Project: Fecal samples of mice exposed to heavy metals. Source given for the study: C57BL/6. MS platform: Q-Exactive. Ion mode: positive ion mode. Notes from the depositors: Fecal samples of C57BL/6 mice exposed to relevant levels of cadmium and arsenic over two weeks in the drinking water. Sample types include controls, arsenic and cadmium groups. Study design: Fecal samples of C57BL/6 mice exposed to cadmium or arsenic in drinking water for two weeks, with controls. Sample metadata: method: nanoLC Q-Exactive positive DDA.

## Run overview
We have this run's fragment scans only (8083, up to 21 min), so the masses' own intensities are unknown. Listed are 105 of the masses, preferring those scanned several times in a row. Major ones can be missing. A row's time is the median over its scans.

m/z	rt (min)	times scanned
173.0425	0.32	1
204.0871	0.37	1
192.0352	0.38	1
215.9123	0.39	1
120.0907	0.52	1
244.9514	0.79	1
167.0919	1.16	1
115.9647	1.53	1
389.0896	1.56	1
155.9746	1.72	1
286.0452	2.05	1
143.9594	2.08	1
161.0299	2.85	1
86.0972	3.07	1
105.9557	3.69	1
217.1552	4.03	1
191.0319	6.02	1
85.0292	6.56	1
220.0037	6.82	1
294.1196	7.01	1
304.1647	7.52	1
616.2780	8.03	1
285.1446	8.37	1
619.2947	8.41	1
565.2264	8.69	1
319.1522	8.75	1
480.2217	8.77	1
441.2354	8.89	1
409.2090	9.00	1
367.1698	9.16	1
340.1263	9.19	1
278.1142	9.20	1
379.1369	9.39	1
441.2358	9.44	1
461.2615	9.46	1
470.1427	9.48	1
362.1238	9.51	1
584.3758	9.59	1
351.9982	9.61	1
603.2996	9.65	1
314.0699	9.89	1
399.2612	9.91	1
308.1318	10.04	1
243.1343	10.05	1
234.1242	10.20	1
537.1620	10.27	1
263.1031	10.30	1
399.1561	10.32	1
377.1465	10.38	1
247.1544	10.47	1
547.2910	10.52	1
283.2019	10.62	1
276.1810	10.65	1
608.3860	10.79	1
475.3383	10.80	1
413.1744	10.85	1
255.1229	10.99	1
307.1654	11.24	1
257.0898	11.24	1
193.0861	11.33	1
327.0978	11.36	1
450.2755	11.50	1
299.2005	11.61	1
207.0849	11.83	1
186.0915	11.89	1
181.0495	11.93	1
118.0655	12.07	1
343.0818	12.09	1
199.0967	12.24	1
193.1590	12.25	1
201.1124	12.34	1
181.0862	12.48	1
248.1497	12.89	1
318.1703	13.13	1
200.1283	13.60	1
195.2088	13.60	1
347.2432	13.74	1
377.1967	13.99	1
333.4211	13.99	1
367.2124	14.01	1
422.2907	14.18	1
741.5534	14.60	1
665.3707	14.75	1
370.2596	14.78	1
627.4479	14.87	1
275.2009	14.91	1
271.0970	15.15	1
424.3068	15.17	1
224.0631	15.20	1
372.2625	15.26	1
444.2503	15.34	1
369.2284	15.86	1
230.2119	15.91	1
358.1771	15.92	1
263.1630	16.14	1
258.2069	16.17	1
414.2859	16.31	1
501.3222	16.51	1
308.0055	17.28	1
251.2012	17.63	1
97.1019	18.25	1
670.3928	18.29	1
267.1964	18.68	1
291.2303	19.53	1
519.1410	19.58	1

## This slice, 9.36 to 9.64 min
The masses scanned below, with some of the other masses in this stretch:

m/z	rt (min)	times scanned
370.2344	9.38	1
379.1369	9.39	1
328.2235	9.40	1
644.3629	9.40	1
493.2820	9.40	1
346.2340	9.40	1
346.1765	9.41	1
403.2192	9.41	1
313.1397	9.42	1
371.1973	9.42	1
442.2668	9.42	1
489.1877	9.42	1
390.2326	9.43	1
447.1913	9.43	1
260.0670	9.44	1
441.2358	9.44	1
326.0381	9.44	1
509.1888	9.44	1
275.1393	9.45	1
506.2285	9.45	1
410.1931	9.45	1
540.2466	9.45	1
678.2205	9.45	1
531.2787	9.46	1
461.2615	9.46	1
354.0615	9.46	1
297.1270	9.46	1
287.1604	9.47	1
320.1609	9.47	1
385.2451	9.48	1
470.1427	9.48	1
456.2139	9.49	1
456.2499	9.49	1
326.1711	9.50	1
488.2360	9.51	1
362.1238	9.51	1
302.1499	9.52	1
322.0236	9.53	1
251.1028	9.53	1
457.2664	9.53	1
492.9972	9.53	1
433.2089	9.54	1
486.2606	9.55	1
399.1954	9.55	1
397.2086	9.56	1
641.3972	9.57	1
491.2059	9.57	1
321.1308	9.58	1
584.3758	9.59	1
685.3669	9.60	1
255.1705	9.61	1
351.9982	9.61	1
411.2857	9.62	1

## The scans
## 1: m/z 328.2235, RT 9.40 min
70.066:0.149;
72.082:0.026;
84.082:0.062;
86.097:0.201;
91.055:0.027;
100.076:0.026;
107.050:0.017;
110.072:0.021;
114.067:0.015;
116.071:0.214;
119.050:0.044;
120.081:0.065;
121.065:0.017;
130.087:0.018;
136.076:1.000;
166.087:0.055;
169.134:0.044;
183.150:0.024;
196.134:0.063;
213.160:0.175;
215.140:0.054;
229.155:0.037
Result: Ion C16H30N3O4+, likely [M+H]+ of C16H29N3O4; structure open. (p = 0.98).
Assigned peaks:
  70.066 C4H8N+
  84.082 C5H10N+
  86.097 C5H12N+
  116.071 C5H10NO2+
  119.050 C8H7O+
  120.081 C8H10N+
  136.076 C8H10NO+ (C8H20N2O3 lost)
  166.087 C9H12NO2+ (C7H18N2O2 lost)
  169.134 C9H17N2O+ (C7H13NO3 lost)
  196.134 C11H18NO2+ (C5H12N2O2 lost)
  213.160 C11H21N2O2+ (C5H9NO2 lost)
  215.140 C10H19N2O3+ (C6H11NO lost)

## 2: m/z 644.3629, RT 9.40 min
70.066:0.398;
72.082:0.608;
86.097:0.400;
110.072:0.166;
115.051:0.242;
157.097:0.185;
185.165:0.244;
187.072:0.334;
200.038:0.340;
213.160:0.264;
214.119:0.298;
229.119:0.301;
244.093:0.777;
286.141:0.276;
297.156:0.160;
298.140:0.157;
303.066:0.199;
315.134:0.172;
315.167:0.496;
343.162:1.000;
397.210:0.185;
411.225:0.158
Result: Ion C28H50N7O10+, likely [M+H]+ of C28H49N7O10; structure open. (p = 0.96). Likely class: Carboxylic acids and derivatives.
Assigned peaks:
  70.066 C4H8N+
  72.082 C4H10N+
  86.097 C5H12N+
  110.072 C5H8N3+
  115.051 C4H7N2O2+
  157.097 C7H13N2O2+
  185.165 C10H21N2O+
  187.072 C7H11N2O4+
  213.160 C11H21N2O2+
  214.119 C9H16N3O3+
  229.119 C10H17N2O4+
  244.093 C9H14N3O5+
  286.141 C12H20N3O5+
  297.156 C12H25O8+

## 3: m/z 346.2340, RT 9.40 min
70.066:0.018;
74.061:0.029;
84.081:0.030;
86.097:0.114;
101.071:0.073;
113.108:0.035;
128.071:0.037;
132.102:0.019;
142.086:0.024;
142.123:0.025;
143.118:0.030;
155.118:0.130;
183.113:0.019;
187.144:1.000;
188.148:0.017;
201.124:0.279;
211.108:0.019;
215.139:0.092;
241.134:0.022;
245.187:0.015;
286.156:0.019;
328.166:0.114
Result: Ion C16H32N3O5+, likely [M+H]+ of C16H31N3O5; structure open. (p = 0.97).
Assigned peaks:
  86.097 C5H12N+
  101.071 C4H9N2O+
  155.118 C8H15N2O+ (C8H17NO4 lost)
  187.144 C9H19N2O2+ (C7H13NO3 lost)
  201.124 C9H17N2O3+ (C7H15NO2 lost)
  215.139 C10H19N2O3+ (C6H13NO2 lost)

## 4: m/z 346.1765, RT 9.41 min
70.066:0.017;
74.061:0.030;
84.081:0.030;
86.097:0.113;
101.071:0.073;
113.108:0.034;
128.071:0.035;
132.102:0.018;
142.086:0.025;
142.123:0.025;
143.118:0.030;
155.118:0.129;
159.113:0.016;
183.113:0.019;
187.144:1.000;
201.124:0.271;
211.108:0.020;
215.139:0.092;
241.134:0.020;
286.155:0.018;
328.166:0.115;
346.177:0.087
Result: Ion C18H24N3O4+, likely [M+H]+ of C18H23N3O4; structure open. (p = 0.86).
Assigned peaks:
  86.097 C5H12N+
  101.071 C4H9N2O+
  155.118 C8H15N2O+ (C10H9NO3 lost)
  187.144 C9H19N2O2+ (C9H5NO2 lost)
  201.124 C9H17N2O3+ (C9H7NO lost)
  215.139 C10H19N2O3+ (C8H5NO lost)
  328.166 C18H22N3O3+ (H2O lost)
  346.177 C18H24N3O4+ precursor
Candidates for C18H23N3O4 [M+H]+, with the chance of each:
  CC(=O)NC(CCCCNCC(=O)c1c[nH]c2ccccc12)C(=O)O (in silico), p=13%
  not listed, p=87%

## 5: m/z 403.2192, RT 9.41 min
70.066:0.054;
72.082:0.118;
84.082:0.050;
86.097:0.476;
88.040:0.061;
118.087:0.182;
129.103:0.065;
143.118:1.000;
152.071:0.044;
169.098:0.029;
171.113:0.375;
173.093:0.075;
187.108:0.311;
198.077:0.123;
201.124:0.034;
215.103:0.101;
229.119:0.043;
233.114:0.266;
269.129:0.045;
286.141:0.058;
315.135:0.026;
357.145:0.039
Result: Ion C17H31N4O7+, likely [M+H]+ of C17H30N4O7; structure open. (p = 1.00). Likely class: Polypeptides.
Assigned peaks:
  70.066 C4H8N+
  72.082 C4H10N+
  84.082 C5H10N+
  86.097 C5H12N+
  88.040 C3H6NO2+
  118.087 C5H12NO2+
  129.103 C6H13N2O+
  143.118 C7H15N2O+
  152.071 C8H10NO2+
  171.113 C8H15N2O2+
  173.093 C7H13N2O3+
  187.108 C8H15N2O3+
  198.077 C9H12NO4+
  215.103 C9H15N2O4+ (C8H16N2O3 lost)
  229.119 C10H17N2O4+ (C7H14N2O3 lost)
  233.114 C9H17N2O5+ (C8H14N2O2 lost)
  269.129 C16H17N2O2+
  286.141 C12H20N3O5+ (C5H11NO2 lost)

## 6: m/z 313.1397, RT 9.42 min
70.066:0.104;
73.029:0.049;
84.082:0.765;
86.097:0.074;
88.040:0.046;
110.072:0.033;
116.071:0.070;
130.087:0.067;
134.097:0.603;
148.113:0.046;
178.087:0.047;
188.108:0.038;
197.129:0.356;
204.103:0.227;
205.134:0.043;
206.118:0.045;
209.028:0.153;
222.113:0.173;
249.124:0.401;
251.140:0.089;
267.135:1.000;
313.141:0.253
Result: Best ion formula, uncertain: C14H21N2O6+. (p = 0.58).
Assigned peaks:
  70.066 C4H8N+
  73.029 C3H5O2+
  84.082 C5H10N+
  86.097 C5H12N+
  88.040 C3H6NO2+
  116.071 C5H10NO2+ (C9H11NO4 lost)
  130.087 C6H12NO2+ (C8H9NO4 lost)
  134.097 C9H12N+ (C5H9NO6 lost)
  148.113 C10H14N+ (C4H7NO6 lost)
  178.087 C10H12NO2+ (C4H9NO4 lost)
  197.129 C10H17N2O2+ (C4H4O4 lost)
  204.103 C12H14NO2+ (C2H7NO4 lost)
  205.134 C12H17N2O+ (C2H4O5 lost)
  206.118 C12H16NO2+ (C2H5NO4 lost)
  222.113 C12H16NO3+ (C2H5NO3 lost)
  249.124 C13H17N2O3+ (CH2O2 + H2O lost)
  251.140 C13H19N2O3+ (CH2O3 lost)
  267.135 C13H19N2O4+ (CH2O2 lost)
  313.141 C14H21N2O6+ precursor
Candidates for C14H17NO6 [M+NH4]+, with the chance of each:
  2-[[(1R)-1-carboxy-2-phenylethyl]amino]pentanedioic acid, O=C(O)CCC(NC(Cc1ccccc1)C(=O)O)C(=O)O, p=12%
  not listed, p=88%

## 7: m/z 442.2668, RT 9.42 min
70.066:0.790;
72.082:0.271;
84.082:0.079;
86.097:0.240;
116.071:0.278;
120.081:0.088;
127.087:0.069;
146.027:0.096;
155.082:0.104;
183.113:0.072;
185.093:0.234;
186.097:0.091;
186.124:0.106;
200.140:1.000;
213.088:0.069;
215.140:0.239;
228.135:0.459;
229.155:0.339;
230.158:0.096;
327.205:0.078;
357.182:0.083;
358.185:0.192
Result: Ion C20H36N5O6+, likely [M+H]+ of C20H35N5O6; structure open. (p = 0.87).
Assigned peaks:
  70.066 C4H8N+
  72.082 C4H10N+
  84.082 C5H10N+
  86.097 C5H12N+
  116.071 C5H10NO2+
  120.081 C8H10N+
  127.087 C6H11N2O+
  155.082 C7H11N2O2+
  183.113 C9H15N2O2+
  185.093 C8H13N2O3+
  186.124 C8H16N3O2+
  200.140 C9H18N3O2+
  213.088 C9H13N2O4+
  215.140 C10H19N2O3+
  228.135 C10H18N3O3+
  229.155 C11H21N2O3+
  327.205 C15H27N4O4+ (C5H9NO2 lost)
  358.185 C15H26N4O6+•
Candidates for C20H35N5O6 [M+H]+, with the chance of each:
  CCC(C)C(NC(=O)C(N)CC(N)=O)C(=O)NC(C(=O)N1CCCC1C(=O)O)C(C)C (in silico), p=10%
  CC(C)CC(NC(=O)C(N)CC(N)=O)C(=O)NC(C(=O)N1CCCC1C(=O)O)C(C)C (in silico), p=3%
  not listed, p=87%

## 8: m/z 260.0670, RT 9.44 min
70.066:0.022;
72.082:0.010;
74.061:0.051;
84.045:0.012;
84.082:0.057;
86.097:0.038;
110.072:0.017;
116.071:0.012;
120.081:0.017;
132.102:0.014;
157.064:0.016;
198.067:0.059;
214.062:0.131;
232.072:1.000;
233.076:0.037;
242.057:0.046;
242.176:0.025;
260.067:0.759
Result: Ion C12H10N3O4+, likely [M+H]+ of C12H9N3O4; structure open. (p = 0.86).
Assigned peaks:
  198.067 C11H8N3O+ (CH2O3 lost)
  214.062 C11H8N3O2+ (CH2O2 lost)
  232.072 C11H10N3O3+ (CO lost)
  242.057 C12H8N3O3+ (H2O lost)
  260.067 C12H10N3O4+ precursor

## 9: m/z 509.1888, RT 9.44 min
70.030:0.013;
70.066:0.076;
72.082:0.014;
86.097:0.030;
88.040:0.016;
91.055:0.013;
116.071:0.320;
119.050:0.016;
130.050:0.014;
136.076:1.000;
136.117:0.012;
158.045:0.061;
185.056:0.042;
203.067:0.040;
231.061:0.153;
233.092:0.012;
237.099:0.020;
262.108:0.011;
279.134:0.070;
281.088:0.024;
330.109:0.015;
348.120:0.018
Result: Ion C22H29N4O10+, likely [M+H]+ of C22H28N4O10; structure open. (p = 0.99).
Assigned peaks:
  70.066 C4H8N+
  116.071 C5H10NO2+
  136.076 C8H10NO+
  158.045 C6H8NO4+
  185.056 C7H9N2O4+
  203.067 C7H11N2O5+
  231.061 C8H11N2O6+
  279.134 C14H19N2O4+
Candidates for C22H28N4O10 [M+H]+, with the chance of each:
  NC(CC(=O)O)C(=O)NC(CC(=O)O)C(=O)NC(Cc1ccc(O)cc1)C(=O)N1CCCC1C(=O)O (in silico), p=22%
  not listed, p=78%

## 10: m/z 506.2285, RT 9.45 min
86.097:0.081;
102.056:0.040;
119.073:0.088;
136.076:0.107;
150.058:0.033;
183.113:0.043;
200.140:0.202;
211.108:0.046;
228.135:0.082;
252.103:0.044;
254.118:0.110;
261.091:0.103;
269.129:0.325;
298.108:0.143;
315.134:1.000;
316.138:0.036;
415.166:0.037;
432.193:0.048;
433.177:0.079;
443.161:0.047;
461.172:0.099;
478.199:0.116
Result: Mass differences fit C2H4 to 478.199. Fragments with one fitting formula: 86.097 C5H12N+. No confident formula. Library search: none.

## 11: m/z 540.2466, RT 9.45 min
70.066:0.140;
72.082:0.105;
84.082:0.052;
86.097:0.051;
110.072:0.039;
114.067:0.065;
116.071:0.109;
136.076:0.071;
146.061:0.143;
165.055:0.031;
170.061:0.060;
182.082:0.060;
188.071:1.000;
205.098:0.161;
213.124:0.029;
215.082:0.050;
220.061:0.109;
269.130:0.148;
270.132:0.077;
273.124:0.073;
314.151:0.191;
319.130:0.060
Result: Best ion formula, uncertain: C27H34N5O7+. (p = 0.56).
Assigned peaks:
  70.066 C4H8N+
  72.082 C4H10N+
  84.082 C5H10N+
  86.097 C5H12N+
  114.067 C4H8N3O+
  116.071 C5H10NO2+
  136.076 C8H10NO+
  146.061 C9H8NO+
  170.061 C11H8NO+
  182.082 C9H12NO3+
  188.071 C11H10NO2+
  205.098 C11H13N2O2+
  215.082 C12H11N2O2+
  220.061 C11H10NO4+
  269.130 C16H17N2O2+
  273.124 C15H17N2O3+
  314.151 C17H20N3O3+
  319.130 C16H19N2O5+

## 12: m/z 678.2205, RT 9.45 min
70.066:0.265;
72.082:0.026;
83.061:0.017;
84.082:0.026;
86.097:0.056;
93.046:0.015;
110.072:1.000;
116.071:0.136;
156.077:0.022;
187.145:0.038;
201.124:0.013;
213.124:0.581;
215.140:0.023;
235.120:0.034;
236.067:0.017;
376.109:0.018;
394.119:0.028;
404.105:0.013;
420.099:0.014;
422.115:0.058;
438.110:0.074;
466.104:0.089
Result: Fragments with one fitting formula: 116.071 C5H10NO2+, 110.072 C5H8N3+, 86.097 C5H12N+, 70.066 C4H8N+. Commonly read as 110.072 (histidine immonium), 70.066 (proline immonium), though other structures fit. No confident formula. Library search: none.

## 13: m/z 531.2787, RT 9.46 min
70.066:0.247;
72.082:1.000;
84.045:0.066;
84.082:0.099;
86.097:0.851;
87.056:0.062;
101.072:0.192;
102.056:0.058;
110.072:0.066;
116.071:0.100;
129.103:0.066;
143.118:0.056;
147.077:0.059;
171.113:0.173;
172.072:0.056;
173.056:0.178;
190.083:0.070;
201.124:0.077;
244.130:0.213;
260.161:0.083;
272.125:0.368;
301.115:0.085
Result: Ion C22H39N6O9+, likely [M+H]+ of C22H38N6O9; structure open. (p = 0.93). Likely class: Carboxylic acids and derivatives.
Assigned peaks:
  70.066 C4H8N+
  72.082 C4H10N+
  84.045 C4H6NO+
  84.082 C5H10N+
  86.097 C5H12N+
  87.056 C3H7N2O+
  101.072 C4H9N2O+
  102.056 C4H8NO2+
  110.072 C5H8N3+
  116.071 C5H10NO2+
  129.103 C6H13N2O+
  143.118 C7H15N2O+
  147.077 C5H11N2O3+
  171.113 C8H15N2O2+
  172.072 C6H10N3O3+
  173.056 C6H9N2O4+
  190.083 C6H12N3O4+
  201.124 C9H17N2O3+
  244.130 C10H18N3O4+
  260.161 C11H22N3O4+
  272.125 C11H18N3O5+
  301.115 C11H17N4O6+

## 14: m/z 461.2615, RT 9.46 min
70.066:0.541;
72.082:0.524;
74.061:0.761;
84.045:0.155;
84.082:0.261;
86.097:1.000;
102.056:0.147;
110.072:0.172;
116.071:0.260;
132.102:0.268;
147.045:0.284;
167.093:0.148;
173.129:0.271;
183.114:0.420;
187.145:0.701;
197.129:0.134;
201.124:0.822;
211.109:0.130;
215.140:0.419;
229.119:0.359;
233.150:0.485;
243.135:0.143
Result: Ion C20H37N4O8+, likely [M+H]+ of C20H36N4O8; structure open. (p = 0.98).
Assigned peaks:
  70.066 C4H8N+
  72.082 C4H10N+
  74.061 C3H8NO+
  84.045 C4H6NO+
  84.082 C5H10N+
  86.097 C5H12N+
  102.056 C4H8NO2+
  110.072 C5H8N3+
  116.071 C5H10NO2+
  132.102 C6H14NO2+
  147.045 C9H7O2+
  167.093 C7H11N4O+
  173.129 C8H17N2O2+
  183.114 C9H15N2O2+
  187.145 C9H19N2O2+
  197.129 C10H17N2O2+
  201.124 C9H17N2O3+
  211.109 C10H15N2O3+
  215.140 C10H19N2O3+
  229.119 C10H17N2O4+
  233.150 C10H21N2O4+
  243.135 C11H19N2O4+
Candidates for C20H36N4O8 [M+H]+, with the chance of each:
  CC(C)CC(NC(=O)C(NC(=O)C(NC(=O)C(N)CCC(=O)O)C(C)C)C(C)O)C(=O)O (in silico), p=8%
  CCC(C)C(NC(=O)C(NC(=O)C(NC(=O)C(N)CCC(=O)O)C(C)C)C(C)O)C(=O)O (in silico), p=3%
  not listed, p=89%

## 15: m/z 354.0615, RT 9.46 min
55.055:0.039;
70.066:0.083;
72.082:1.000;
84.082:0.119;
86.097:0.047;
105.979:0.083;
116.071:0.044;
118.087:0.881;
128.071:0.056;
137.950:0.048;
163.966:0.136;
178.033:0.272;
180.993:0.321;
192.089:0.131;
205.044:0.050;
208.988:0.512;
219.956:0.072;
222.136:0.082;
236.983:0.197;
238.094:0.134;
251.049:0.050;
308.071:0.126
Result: Best ion formula, uncertain: C11H20N3O4S3+. (p = 0.54).
Assigned peaks:
  70.066 C4H8N+
  72.082 C4H10N+
  84.082 C5H10N+
  86.097 C5H12N+
  105.979 C2H4NS2+
  116.071 C5H10NO2+
  118.087 C5H12NO2+
  128.071 C6H10NO2+
  178.033 C9H8NOS+
  192.089 C8H18NS2+ (C3H2N2O4S lost)
  205.044 C10H9N2OS+
  208.988 C5H9N2OS3+ (C6H11NO3 lost)
  219.956 C6H6NO2S3+ (C5H14N2O2 lost)
  236.983 C6H9N2O2S3+ (C5H11NO2 lost)
  238.094 C9H20NO2S2+ (C2N2O2S lost)
Candidates for C11H19N3O4S3 [M+H]+, with the chance of each:
  CC(C)C(NC(=O)C1CSSSCC(N)C(=O)N1)C(=O)O (in silico), p=13%
  not listed, p=87%

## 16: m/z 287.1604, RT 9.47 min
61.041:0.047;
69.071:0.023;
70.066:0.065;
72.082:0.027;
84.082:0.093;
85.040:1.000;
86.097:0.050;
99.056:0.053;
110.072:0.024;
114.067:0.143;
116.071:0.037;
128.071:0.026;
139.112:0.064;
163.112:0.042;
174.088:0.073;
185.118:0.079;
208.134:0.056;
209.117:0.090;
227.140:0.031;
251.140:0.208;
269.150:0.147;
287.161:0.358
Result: Best ion formula, uncertain: C13H23N2O5+. (p = 0.72).
Assigned peaks:
  70.066 C4H8N+
  84.082 C5H10N+
  85.040 C3H5N2O+
  86.097 C5H12N+
  99.056 C4H7N2O+ (C9H16O4 lost)
  139.112 C9H15O+ (C4H8N2O4 lost)
  163.112 C11H15O+ (C2H8N2O4 lost)
  185.118 C10H17O3+ (C3H6N2O2 lost)
  208.134 C12H18NO2+ (CH5NO3 lost)
  251.140 C13H19N2O3+ (2 H2O lost)
  269.150 C13H21N2O4+ (H2O lost)
  287.161 C13H23N2O5+ precursor

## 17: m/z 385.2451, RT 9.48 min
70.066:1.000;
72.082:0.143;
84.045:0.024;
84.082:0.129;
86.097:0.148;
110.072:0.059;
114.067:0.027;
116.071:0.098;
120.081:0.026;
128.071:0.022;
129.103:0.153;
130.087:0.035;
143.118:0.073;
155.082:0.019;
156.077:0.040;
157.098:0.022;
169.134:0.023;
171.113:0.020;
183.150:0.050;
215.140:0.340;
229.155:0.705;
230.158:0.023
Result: Ion C18H33N4O5+, likely [M+H]+ of C18H32N4O5; structure open. (p = 0.99). Likely class: Polypeptides.
Assigned peaks:
  70.066 C4H8N+
  72.082 C4H10N+
  84.082 C5H10N+
  86.097 C5H12N+
  110.072 C5H8N3+
  116.071 C5H10NO2+
  129.103 C6H13N2O+
  143.118 C7H15N2O+
  183.150 C10H19N2O+
  215.140 C10H19N2O3+ (C8H14N2O2 lost)
  229.155 C11H21N2O3+ (C7H12N2O2 lost)
Candidates for C18H32N4O5 [M+H]+, with the chance of each:
  CC(C)CC(NC(=O)C1CCCN1C(=O)CNC(=O)C(N)C(C)C)C(=O)O (in silico), p=4%
  CCC(C)C(NC(=O)C1CCCN1C(=O)CNC(=O)C(N)C(C)C)C(=O)O (in silico), p=4%
  CCC(C)C(NC(=O)C1CCCN1C(=O)C(NC(=O)CN)C(C)C)C(=O)O (in silico), p=3%
  not listed, p=89%

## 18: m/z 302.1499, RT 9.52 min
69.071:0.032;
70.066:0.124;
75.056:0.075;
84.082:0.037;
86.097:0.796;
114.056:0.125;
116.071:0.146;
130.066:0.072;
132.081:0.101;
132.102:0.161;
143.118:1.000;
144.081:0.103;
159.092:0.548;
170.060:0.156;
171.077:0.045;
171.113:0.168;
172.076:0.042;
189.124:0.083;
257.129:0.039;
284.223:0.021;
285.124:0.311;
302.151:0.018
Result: Composition C16H20N3O3+; not identified further. (p = 1.00). Likely class: Carboxylic acids and derivatives.
Assigned peaks:
  70.066 C4H8N+
  75.056 C2H7N2O+
  86.097 C5H12N+
  114.056 C5H8NO2+ (C11H12N2O lost)
  116.071 C5H10NO2+ (C11H10N2O lost)
  130.066 C9H8N+ (C7H12N2O3 lost)
  132.081 C9H10N+ (C7H10N2O3 lost)
  132.102 C6H14NO2+ (C10H6N2O lost)
  143.118 C7H15N2O+ (C9H5NO2 lost)
  144.081 C10H10N+ (C6H10N2O3 lost)
  159.092 C10H11N2+ (C6H9NO3 lost)
  170.060 C11H8NO+ (C5H12N2O2 lost)
  171.077 C7H11N2O3+ (C9H9N lost)
  171.113 C8H15N2O2+ (C8H5NO lost)
  172.076 C11H10NO+ (C5H10N2O2 lost)
  285.124 C16H17N2O3+ (NH3 lost)
  302.151 C16H20N3O3+ precursor

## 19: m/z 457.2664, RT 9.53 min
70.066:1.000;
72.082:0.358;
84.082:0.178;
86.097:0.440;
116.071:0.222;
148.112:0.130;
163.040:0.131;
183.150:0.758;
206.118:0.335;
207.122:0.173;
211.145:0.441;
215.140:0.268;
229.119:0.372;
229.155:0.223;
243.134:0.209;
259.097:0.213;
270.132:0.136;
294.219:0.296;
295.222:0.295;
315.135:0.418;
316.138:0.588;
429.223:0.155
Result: Ion C21H37N4O7+, likely [M+H]+ of C21H36N4O7; structure open. (p = 0.94).
Assigned peaks:
  70.066 C4H8N+
  72.082 C4H10N+
  84.082 C5H10N+
  86.097 C5H12N+
  116.071 C5H10NO2+
  148.112 C10H14N+
  163.040 C9H7O3+
  183.150 C10H19N2O+
  206.118 C12H16NO2+
  211.145 C11H19N2O2+
  215.140 C10H19N2O3+
  229.119 C10H17N2O4+
  243.134 C11H19N2O4+
  270.132 C11H18N4O4+•
  294.219 C16H28N3O2+ (C5H9NO5 lost)
  316.138 C12H20N4O6+•

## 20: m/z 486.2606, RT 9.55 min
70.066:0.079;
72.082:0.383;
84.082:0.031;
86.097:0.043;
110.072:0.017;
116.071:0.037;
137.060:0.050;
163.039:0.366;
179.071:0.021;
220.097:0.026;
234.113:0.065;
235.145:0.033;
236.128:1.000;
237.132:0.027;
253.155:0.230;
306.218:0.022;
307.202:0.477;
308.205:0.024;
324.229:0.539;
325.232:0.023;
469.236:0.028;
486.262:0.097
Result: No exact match. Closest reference: Di-caffeoyl-spermidine, O=C(C=Cc1ccc(O)c(O)c1)NCCCCNCCCNC(=O)C=Cc1ccc(O)c(O)c1 ([M+H]+ 470.2286), shifted by +16.0313 (+CH4). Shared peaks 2, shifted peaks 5. Formula C26H35N3O6, [M+H]+. The scaffold is a hypothesis.
Assigned peaks:
  163.039 C9H7O3+
  179.071 C10H11O3+
  220.097 C12H14NO3+
  234.113 C13H16NO3+
  236.128 C13H18NO3+
  307.202 C17H27N2O3+ (C9H9NO3 lost)
  324.229 C17H30N3O3+ (C9H6O3 lost)
  486.262 C26H36N3O6+ precursor

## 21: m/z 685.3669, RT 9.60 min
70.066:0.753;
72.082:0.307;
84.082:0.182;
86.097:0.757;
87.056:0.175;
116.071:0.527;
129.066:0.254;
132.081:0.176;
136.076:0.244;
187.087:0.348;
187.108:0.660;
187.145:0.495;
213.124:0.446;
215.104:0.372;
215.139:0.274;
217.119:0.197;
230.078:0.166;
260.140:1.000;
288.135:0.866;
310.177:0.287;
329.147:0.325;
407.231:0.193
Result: Fragments with one fitting formula: 132.081 C9H10N+, 129.066 C5H9N2O2+, 116.071 C5H10NO2+, 87.056 C3H7N2O+, 86.097 C5H12N+, 84.082 C5H10N+, 72.082 C4H10N+, 70.066 C4H8N+. Commonly read as 86.097 (leucine or isoleucine immonium), 84.082 (lysine or pipecolate immonium), 70.066 (proline immonium), though other structures fit. No confident formula. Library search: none.

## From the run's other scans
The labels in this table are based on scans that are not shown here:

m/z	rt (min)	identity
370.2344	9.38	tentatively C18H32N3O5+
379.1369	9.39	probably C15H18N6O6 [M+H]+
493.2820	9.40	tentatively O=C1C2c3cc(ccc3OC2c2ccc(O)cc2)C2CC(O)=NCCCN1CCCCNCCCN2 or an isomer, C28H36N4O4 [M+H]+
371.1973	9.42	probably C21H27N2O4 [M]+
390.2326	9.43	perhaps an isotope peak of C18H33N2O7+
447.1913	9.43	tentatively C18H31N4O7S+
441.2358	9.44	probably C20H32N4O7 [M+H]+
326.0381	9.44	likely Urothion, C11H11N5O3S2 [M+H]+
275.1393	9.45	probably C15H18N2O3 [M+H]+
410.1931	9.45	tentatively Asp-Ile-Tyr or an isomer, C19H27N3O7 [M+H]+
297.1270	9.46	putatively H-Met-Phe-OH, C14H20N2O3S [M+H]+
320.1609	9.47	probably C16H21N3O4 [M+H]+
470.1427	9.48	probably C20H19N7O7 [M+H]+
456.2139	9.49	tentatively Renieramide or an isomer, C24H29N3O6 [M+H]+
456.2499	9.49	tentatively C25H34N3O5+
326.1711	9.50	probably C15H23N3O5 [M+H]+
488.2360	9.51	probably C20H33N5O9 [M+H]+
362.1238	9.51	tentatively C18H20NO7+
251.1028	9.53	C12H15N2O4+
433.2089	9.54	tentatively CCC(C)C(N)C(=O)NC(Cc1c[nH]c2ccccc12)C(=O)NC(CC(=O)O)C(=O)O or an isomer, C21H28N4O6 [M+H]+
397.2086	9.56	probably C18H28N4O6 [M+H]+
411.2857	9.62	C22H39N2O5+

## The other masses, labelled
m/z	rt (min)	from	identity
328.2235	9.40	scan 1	probably C16H29N3O4 [M+H]+
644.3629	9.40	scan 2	probably C28H49N7O10 [M+H]+
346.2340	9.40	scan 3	probably C16H31N3O5 [M+H]+
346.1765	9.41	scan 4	probably C18H23N3O4 [M+H]+
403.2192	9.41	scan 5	probably C17H30N4O7 [M+H]+
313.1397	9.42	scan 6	tentatively C14H21N2O6+
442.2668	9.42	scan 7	probably C20H35N5O6 [M+H]+
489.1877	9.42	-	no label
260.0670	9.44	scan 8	probably C12H9N3O4 [M+H]+
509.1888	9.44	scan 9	probably C22H28N4O10 [M+H]+
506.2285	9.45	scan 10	no label
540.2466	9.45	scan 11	tentatively C27H34N5O7+
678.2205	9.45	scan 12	no label
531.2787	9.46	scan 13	probably C22H38N6O9 [M+H]+
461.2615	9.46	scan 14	probably C20H36N4O8 [M+H]+
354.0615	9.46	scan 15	tentatively C11H20N3O4S3+
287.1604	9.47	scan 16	tentatively C13H23N2O5+
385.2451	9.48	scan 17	probably C18H32N4O5 [M+H]+
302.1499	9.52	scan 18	C16H20N3O3+
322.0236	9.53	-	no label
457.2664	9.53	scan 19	probably C21H36N4O7 [M+H]+
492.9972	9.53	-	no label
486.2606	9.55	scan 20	probably C26H35N3O6 [M+H]+
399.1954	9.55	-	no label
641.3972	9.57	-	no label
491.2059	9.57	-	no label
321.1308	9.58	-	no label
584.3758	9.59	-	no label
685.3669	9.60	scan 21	no label
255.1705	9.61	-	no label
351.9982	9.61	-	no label